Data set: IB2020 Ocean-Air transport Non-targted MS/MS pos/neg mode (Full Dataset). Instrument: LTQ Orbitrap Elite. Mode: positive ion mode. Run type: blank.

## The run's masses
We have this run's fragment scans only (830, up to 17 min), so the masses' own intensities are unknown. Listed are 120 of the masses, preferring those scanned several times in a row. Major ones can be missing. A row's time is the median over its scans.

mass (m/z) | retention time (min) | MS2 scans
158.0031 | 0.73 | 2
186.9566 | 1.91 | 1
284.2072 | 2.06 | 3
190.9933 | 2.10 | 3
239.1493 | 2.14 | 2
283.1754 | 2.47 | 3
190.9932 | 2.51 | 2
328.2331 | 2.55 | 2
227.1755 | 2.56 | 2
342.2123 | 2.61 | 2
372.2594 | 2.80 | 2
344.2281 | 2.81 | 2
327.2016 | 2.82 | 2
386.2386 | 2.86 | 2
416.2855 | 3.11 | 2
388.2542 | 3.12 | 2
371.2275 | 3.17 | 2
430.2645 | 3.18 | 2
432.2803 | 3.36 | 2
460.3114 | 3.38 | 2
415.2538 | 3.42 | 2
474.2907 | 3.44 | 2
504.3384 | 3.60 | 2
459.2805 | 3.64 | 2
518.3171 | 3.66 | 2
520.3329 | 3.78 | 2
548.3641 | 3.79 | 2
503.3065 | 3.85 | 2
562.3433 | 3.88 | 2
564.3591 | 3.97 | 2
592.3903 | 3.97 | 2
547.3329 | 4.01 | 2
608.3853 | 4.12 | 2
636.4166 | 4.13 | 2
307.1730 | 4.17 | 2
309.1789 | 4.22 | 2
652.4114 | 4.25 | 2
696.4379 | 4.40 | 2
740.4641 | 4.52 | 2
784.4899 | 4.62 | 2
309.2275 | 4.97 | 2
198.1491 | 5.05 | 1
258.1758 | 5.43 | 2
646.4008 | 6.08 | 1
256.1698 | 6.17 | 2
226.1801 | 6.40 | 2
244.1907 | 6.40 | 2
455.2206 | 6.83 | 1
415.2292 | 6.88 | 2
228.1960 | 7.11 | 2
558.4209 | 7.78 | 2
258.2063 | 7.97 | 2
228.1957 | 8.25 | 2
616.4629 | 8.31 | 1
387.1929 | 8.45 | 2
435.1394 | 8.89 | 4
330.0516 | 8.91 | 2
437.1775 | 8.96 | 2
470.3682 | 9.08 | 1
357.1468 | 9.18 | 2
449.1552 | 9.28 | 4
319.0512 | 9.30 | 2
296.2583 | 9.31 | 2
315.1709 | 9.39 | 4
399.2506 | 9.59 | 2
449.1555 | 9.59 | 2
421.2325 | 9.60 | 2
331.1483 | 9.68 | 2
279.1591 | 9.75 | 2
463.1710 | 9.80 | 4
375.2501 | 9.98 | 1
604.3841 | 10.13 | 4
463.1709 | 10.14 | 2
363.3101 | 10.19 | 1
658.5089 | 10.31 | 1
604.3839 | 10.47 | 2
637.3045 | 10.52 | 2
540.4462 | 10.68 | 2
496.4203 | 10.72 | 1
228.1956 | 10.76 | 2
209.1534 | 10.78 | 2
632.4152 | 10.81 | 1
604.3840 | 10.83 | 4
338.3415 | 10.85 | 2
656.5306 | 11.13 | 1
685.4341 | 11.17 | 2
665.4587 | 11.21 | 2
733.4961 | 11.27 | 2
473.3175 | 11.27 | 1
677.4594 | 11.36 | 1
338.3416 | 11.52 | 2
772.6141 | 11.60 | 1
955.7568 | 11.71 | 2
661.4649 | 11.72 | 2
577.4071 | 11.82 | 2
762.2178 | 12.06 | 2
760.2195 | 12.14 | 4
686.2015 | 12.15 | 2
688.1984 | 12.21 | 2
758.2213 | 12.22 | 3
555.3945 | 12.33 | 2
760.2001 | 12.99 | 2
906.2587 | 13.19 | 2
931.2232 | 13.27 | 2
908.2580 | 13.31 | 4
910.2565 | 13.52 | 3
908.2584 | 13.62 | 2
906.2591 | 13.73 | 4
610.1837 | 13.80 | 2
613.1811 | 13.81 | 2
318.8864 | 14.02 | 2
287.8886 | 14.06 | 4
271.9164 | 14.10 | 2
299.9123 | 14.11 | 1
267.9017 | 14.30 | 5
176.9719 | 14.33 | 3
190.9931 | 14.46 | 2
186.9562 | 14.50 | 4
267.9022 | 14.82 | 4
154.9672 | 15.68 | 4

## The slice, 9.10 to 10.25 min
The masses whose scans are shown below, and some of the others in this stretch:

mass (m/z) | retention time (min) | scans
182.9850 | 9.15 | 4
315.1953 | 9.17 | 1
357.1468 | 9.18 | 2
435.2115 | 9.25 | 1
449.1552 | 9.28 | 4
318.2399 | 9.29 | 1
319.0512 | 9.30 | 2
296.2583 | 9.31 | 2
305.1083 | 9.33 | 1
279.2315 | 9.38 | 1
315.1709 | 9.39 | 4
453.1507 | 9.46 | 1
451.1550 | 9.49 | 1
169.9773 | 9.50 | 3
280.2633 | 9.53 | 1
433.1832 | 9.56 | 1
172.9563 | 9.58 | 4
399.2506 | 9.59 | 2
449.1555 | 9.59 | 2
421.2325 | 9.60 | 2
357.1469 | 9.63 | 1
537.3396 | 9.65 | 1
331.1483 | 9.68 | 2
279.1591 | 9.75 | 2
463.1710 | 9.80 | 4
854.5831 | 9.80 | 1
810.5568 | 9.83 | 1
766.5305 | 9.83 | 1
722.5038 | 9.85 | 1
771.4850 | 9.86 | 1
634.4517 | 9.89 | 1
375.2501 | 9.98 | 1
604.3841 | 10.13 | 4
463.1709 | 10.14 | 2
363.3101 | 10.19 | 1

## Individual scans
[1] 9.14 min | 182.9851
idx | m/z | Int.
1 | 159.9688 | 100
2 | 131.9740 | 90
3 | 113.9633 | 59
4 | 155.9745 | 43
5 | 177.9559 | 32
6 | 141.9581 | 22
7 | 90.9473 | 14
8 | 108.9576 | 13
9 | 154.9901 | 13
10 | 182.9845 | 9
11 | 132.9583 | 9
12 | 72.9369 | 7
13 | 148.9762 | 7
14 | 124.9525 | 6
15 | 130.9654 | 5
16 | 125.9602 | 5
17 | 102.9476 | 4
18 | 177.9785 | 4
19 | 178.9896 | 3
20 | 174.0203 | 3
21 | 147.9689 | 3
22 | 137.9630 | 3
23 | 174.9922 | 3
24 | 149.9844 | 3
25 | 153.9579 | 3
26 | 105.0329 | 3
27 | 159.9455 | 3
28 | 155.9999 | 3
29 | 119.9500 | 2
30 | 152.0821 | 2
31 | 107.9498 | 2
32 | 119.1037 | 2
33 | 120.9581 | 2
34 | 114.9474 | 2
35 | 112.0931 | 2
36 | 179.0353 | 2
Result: Likely inorganic or metal-containing ion. (p = 0.80)

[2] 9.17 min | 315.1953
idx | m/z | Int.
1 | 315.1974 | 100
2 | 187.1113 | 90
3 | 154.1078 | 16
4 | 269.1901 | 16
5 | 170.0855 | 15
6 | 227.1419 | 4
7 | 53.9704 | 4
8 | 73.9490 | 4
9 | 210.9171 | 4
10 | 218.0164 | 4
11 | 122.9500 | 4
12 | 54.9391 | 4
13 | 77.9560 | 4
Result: The ion is C20H27O3+. This scan alone may not settle the call. (p = 0.98).
Annotated peaks:
- 187.1113 C13H15O+
- 227.1419 C16H19O+ (loss of C4H8O2)
- 269.1901 C19H25O+ (loss of CH2O2)
- 315.1974 C20H27O3+ precursor
Chance of each structure for C20H26O3 [M+H]+:
- 4-Oxoretinoic acid, CC(C=CC1=C(C)C(=O)CCC1(C)C)=CC=CC(C)=CC(=O)O 0.41
- not listed 0.59

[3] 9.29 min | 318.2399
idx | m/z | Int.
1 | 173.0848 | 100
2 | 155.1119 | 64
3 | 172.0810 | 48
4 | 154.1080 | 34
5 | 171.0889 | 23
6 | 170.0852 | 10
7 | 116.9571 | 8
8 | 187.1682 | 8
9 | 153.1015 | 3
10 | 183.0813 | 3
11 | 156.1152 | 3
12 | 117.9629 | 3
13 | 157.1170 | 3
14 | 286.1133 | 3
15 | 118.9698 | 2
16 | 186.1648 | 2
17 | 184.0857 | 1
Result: The ion is C18H33NNaO2+. Another ion of the same compound would help confirm this.

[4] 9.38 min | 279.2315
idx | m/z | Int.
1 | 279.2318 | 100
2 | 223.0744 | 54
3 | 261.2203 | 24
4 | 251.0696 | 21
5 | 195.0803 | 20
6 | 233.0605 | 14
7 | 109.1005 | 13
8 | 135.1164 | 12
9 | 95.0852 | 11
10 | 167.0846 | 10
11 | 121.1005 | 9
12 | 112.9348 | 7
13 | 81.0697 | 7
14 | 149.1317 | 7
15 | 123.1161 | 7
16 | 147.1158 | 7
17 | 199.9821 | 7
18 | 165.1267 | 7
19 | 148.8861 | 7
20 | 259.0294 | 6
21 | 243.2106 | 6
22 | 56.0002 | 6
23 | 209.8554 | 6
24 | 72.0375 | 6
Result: The ion is C18H31O2+. This scan alone may not settle the call.

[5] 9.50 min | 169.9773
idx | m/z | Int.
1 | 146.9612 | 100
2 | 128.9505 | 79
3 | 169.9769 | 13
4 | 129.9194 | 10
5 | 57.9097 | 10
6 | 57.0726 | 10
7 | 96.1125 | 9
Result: Likely inorganic or metal-containing ion. This scan alone may not settle the call. (p = 0.78)

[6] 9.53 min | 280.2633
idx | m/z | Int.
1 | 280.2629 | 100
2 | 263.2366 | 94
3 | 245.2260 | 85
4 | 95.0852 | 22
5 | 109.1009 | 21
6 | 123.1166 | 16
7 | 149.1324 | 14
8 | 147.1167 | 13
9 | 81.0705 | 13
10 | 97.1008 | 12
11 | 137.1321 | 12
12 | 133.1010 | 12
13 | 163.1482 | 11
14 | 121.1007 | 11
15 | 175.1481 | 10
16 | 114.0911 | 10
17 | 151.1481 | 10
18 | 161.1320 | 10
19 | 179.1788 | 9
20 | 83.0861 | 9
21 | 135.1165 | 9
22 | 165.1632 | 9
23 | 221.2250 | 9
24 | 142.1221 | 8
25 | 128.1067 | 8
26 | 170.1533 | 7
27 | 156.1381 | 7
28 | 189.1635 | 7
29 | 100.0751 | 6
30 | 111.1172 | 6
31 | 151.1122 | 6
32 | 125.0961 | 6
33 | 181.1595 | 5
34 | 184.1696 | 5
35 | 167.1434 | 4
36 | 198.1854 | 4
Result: Probably FA 18:2 amide, C18H33NO, as [M+H]+. (p = 0.81).
Annotated peaks:
- 81.0705 C6H9+
- 83.0861 C6H11+
- 95.0852 C7H11+
- 97.1008 C7H13+
- 100.0751 C5H10NO+
- 109.1009 C8H13+
- 111.1172 C8H15+
- 114.0911 C6H12NO+
- 121.1007 C9H13+
- 123.1166 C9H15+
- 125.0961 C8H13O+
- 128.1067 C7H14NO+
- 133.1010 C10H13+
- 135.1165 C10H15+
- 137.1321 C10H17+
- 142.1221 C8H16NO+
- 147.1167 C11H15+
- 149.1324 C11H17+
- 151.1122 C10H15O+
- 151.1481 C11H19+
- 156.1381 C9H18NO+
- 163.1482 C12H19+
- 165.1632 C12H21+
- 167.1434 C11H19O+
- 170.1533 C10H20NO+
- 179.1788 C13H23+
- 181.1595 C12H21O+ (loss of C6H13N)
- 184.1696 C11H22NO+ (loss of C7H12)
- 198.1854 C12H24NO+ (loss of C6H10)
- 221.2250 C16H29+ (loss of C2H5NO)
- 245.2260 C18H29+ (loss of H2O + NH3)
- 263.2366 C18H31O+ (loss of NH3)
- 280.2629 C18H34NO+ precursor

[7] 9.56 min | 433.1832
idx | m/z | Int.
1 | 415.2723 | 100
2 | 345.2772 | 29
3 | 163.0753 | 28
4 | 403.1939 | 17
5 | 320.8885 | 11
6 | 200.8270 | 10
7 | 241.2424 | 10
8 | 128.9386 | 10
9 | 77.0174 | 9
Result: Best ion formula, uncertain: C21H30NaO8+. This scan alone may not settle the call.

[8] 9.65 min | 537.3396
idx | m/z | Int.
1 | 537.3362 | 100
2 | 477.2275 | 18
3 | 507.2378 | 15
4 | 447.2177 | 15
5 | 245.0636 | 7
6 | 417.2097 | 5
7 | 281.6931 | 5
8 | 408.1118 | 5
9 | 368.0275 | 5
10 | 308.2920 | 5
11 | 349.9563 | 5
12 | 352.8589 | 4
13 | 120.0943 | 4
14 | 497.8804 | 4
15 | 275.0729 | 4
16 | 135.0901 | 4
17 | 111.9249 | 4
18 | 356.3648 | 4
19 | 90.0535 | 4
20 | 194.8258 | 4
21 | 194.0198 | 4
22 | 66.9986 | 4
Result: The ion is C28H50NaO8+. Another ion of the same compound would help confirm this.

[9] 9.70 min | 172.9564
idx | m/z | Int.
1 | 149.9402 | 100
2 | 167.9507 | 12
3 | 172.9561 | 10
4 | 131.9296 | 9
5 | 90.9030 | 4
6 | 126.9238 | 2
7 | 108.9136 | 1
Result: Likely inorganic or metal-containing ion. (p = 0.80)

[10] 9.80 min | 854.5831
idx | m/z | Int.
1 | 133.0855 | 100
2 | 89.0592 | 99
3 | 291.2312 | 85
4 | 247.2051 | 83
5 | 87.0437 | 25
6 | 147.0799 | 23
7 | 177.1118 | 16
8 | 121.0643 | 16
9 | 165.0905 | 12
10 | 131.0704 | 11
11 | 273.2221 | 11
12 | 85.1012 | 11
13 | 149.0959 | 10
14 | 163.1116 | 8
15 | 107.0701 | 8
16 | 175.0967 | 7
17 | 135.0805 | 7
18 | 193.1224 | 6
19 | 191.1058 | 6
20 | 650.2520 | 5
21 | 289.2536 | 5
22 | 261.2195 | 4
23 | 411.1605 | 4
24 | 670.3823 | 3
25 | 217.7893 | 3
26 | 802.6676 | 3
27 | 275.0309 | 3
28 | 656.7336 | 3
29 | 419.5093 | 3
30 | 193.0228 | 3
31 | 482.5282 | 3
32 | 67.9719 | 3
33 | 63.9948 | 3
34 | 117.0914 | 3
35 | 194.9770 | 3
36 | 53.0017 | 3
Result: Tentatively CCCCCCCCCc1ccc(OCCOCCOCCOCCOCCOCCOCCOCCOCCOCCOCCOCCOCCOCCO)cc1 or a related isomer (C43H80O15, [M+NH4]+). (p = 0.50).
Annotated peaks:
- 85.1012 C6H13+
- 87.0437 C4H7O2+
- 89.0592 C4H9O2+
- 107.0701 C4H11O3+
- 121.0643 C8H9O+
- 131.0704 C6H11O3+
- 133.0855 C6H13O3+
- 135.0805 C9H11O+
- 147.0799 C10H11O+
- 149.0959 C10H13O+
- 163.1116 C11H15O+
- 165.0905 C10H13O2+
- 175.0967 C8H15O4+
- 177.1118 C8H17O4+
- 191.1058 C12H15O2+
- 193.1224 C12H17O2+
- 247.2051 C17H27O+
- 273.2221 C19H29O+
- 289.2536 C20H33O+
- 291.2312 C19H31O2+
Chance of each structure for C43H80O15 [M+NH4]+:
- CCCCCCCCCc1ccc(OCCOCCOCCOCCOCCOCCOCCOCCOCCOCCOCCOCCOCCOCCO)cc1 0.41
- CCCCCCC(C)(C)c1ccc(OCCOCCOCCOCCOCCOCCOCCOCCOCCOCCOCCOCCOCCOCCO)cc1 0.19
- not listed 0.40

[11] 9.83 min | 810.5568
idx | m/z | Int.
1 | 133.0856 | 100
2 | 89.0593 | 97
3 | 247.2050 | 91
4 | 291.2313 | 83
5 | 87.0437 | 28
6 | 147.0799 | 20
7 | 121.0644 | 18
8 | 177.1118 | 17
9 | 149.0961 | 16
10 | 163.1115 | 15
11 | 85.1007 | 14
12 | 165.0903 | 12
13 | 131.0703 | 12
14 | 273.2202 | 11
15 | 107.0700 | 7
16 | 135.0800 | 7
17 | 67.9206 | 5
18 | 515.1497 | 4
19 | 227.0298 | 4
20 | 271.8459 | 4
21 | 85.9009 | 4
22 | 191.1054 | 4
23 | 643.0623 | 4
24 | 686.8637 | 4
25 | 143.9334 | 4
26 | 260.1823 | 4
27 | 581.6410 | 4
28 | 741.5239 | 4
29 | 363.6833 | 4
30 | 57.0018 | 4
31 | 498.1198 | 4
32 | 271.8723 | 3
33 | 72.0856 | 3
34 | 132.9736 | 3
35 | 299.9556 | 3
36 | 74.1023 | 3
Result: Tentatively CCCCCCCCCc1ccc(OCCOCCOCCOCCOCCOCCOCCOCCOCCOCCOCCOCCOCCO)cc1 or a related isomer (C41H76O14, [M+NH4]+). (p = 0.52).
Annotated peaks:
- 85.1007 C6H13+
- 87.0437 C4H7O2+
- 89.0593 C4H9O2+
- 107.0700 C4H11O3+
- 121.0644 C8H9O+
- 131.0703 C6H11O3+
- 133.0856 C6H13O3+
- 135.0800 C9H11O+
- 147.0799 C10H11O+
- 149.0961 C10H13O+
- 163.1115 C11H15O+
- 165.0903 C10H13O2+
- 177.1118 C8H17O4+
- 191.1054 C12H15O2+
- 247.2050 C17H27O+
- 273.2202 C19H29O+
- 291.2313 C19H31O2+
Chance of each structure for C41H76O14 [M+NH4]+:
- CCCCCCCCCc1ccc(OCCOCCOCCOCCOCCOCCOCCOCCOCCOCCOCCOCCOCCO)cc1 0.23
- CCCCCCC(C)(C)c1ccc(OCCOCCOCCOCCOCCOCCOCCOCCOCCOCCOCCOCCOCCO)cc1 0.05
- CCC(C)CCC(CC)c1ccc(OCCOCCOCCOCCOCCOCCOCCOCCOCCOCCOCCOCCOCCO)cc1 0.05
- CCCCCC(C)(CC)c1ccc(OCCOCCOCCOCCOCCOCCOCCOCCOCCOCCOCCOCCOCCO)cc1 0.03
- not listed 0.64

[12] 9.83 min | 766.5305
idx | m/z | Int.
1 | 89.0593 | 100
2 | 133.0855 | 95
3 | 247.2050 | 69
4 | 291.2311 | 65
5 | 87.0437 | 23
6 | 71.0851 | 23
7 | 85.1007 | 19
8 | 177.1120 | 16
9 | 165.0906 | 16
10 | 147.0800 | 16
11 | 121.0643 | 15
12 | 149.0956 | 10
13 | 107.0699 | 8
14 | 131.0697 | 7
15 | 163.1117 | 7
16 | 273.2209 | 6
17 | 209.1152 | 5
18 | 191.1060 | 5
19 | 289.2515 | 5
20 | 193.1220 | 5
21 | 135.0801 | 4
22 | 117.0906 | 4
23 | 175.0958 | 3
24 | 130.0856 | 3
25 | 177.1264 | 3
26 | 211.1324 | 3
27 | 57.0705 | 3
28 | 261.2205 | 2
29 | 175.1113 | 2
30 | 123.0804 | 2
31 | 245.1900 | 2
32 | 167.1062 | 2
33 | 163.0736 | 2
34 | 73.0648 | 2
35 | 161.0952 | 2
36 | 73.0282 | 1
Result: Tentatively CCCCCCCCCc1ccc(OCCOCCOCCOCCOCCOCCOCCOCCOCCOCCOCCOCCO)cc1 or a related isomer (C39H72O13, [M+NH4]+). (p = 0.52).
Annotated peaks:
- 71.0851 C5H11+
- 85.1007 C6H13+
- 87.0437 C4H7O2+
- 89.0593 C4H9O2+
- 107.0699 C4H11O3+
- 121.0643 C8H9O+
- 131.0697 C6H11O3+
- 133.0855 C6H13O3+
- 147.0800 C10H11O+
- 149.0956 C10H13O+
- 163.1117 C11H15O+
- 165.0906 C10H13O2+
- 177.1120 C8H17O4+
- 191.1060 C12H15O2+
- 193.1220 C12H17O2+
- 209.1152 C12H17O3+
- 247.2050 C17H27O+
- 273.2209 C19H29O+
- 289.2515 C20H33O+
- 291.2311 C19H31O2+
Chance of each structure for C39H72O13 [M+NH4]+:
- CCCCCCCCCc1ccc(OCCOCCOCCOCCOCCOCCOCCOCCOCCOCCOCCOCCO)cc1 0.33
- CCCCCCC(C)(C)c1ccc(OCCOCCOCCOCCOCCOCCOCCOCCOCCOCCOCCOCCO)cc1 0.04
- not listed 0.63

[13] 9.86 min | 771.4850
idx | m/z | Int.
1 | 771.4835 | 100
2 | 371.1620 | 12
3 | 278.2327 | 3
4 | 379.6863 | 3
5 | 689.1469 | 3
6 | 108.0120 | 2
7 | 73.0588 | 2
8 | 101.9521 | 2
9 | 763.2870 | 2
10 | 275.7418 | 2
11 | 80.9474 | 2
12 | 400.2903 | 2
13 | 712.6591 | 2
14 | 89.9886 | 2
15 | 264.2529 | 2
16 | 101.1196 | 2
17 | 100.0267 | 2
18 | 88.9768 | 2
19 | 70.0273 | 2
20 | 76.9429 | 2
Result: Elutes with scan 12, and together they fit one molecule, C39H72O13, as [M+NH4]+ there and [M+Na]+ here. So this ion is probably C39H72NaO13+.

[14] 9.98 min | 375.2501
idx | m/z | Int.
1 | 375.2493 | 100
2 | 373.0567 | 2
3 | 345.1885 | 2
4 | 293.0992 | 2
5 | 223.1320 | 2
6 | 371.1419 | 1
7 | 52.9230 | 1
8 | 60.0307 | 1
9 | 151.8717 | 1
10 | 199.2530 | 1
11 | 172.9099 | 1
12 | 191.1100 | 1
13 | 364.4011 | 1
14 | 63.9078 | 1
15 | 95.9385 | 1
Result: Best ion formula, uncertain: C21H36NaO4+. This scan alone may not settle the call.

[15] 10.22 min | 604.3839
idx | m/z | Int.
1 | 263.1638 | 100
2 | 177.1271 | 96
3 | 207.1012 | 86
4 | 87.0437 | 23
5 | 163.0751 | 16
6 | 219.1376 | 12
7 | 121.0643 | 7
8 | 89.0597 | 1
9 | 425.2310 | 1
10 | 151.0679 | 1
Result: Likely Cc1cc(CCC(=O)OCCOCCOCCOC(=O)CCc2cc(C)c(O)c(C(C)(C)C)c2)cc(C(C)(C)C)c1O (C34H50O8, [M+NH4]+). (p = 0.85). Likely class: Benzene and substituted derivatives.
Annotated peaks:
- 87.0437 C4H7O2+
- 121.0643 C8H9O+
- 163.0751 C10H11O2+
- 177.1271 C12H17O+ (piece *Cc1cc(C)c(O)c(C(C)(C)C)c1)
- 207.1012 C12H15O3+
- 219.1376 C14H19O2+ (piece *C(=O)CCc1cc(C)c(O)c(C(C)(C)C)c1)
- 263.1638 C16H23O3+ (piece *CCOC(=O)CCc1cc(C)c(O)c(C(C)(C)C)c1)
Chance of each structure for C34H50O8 [M+NH4]+:
- Cc1cc(CCC(=O)OCCOCCOCCOC(=O)CCc2cc(C)c(O)c(C(C)(C)C)c2)cc(C(C)(C)C)c1O 0.85
- not listed 0.15

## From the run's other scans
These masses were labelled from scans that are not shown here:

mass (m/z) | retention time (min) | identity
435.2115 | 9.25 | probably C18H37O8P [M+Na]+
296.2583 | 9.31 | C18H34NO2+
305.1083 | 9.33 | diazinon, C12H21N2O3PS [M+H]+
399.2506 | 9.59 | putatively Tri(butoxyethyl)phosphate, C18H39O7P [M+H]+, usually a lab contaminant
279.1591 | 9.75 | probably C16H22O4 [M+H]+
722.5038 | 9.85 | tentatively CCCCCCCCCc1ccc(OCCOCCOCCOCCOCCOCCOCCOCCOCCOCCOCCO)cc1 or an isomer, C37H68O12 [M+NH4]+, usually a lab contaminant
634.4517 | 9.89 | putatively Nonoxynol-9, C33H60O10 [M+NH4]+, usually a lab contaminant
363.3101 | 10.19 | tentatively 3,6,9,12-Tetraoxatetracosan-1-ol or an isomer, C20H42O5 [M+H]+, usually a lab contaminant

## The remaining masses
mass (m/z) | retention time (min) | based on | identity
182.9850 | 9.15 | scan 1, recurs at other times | probably an inorganic or metal-containing ion (perhaps background, or a peak's tail)
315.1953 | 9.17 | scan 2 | probably C20H27O3+
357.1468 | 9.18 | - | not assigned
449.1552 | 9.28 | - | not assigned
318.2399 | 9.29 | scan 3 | probably C18H33NNaO2+
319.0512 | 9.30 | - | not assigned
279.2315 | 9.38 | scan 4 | probably C18H31O2+
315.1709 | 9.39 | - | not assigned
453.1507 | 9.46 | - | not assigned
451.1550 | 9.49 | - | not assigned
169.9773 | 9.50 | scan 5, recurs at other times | probably an inorganic or metal-containing ion (perhaps background, or a peak's tail)
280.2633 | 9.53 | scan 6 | likely FA 18:2 amide, C18H33NO [M+H]+
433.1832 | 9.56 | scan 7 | tentatively C21H30NaO8+
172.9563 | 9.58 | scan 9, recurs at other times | probably an inorganic or metal-containing ion (perhaps background, or a peak's tail)
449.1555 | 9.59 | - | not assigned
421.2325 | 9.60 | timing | probably [M+Na]+ of the molecule that gives 399.2506 (putatively Tri(butoxyethyl)phosphate), usually a lab contaminant
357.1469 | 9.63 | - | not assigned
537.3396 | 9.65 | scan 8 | probably C28H50NaO8+
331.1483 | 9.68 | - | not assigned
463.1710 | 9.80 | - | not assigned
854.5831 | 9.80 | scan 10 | tentatively CCCCCCCCCc1ccc(OCCOCCOCCOCCOCCOCCOCCOCCOCCOCCOCCOCCOCCOCCO)cc1 or an isomer, C43H80O15 [M+NH4]+, usually a lab contaminant
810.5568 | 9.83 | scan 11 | tentatively CCCCCCCCCc1ccc(OCCOCCOCCOCCOCCOCCOCCOCCOCCOCCOCCOCCOCCO)cc1 or an isomer, C41H76O14 [M+NH4]+, usually a lab contaminant
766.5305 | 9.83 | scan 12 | tentatively CCCCCCCCCc1ccc(OCCOCCOCCOCCOCCOCCOCCOCCOCCOCCOCCOCCO)cc1 or an isomer, C39H72O13 [M+NH4]+, usually a lab contaminant
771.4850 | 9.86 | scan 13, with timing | probably [M+Na]+ of the molecule that gives 766.5305 (C39H72O13), usually a lab contaminant
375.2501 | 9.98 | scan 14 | tentatively C21H36NaO4+
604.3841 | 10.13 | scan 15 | likely Cc1cc(CCC(=O)OCCOCCOCCOC(=O)CCc2cc(C)c(O)c(C(C)(C)C)c2)cc(C(C)(C)C)c1O, C34H50O8 [M+NH4]+, usually a lab contaminant
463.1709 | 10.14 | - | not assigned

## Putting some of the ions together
- At 9.59 min, 2 masses probably come from one molecule, putatively Tri(butoxyethyl)phosphate (C18H39O7P), usually a lab contaminant: 399.2506 [M+H]+ and 421.2325 [M+Na]+.
- At 9.83 min, 2 masses probably come from one molecule, tentatively CCCCCCCCCc1ccc(OCCOCCOCCOCCOCCOCCOCCOCCOCCOCCOCCOCCO)cc1 or an isomer (C39H72O13), usually a lab contaminant: 766.5305 [M+NH4]+ and 771.4850 [M+Na]+.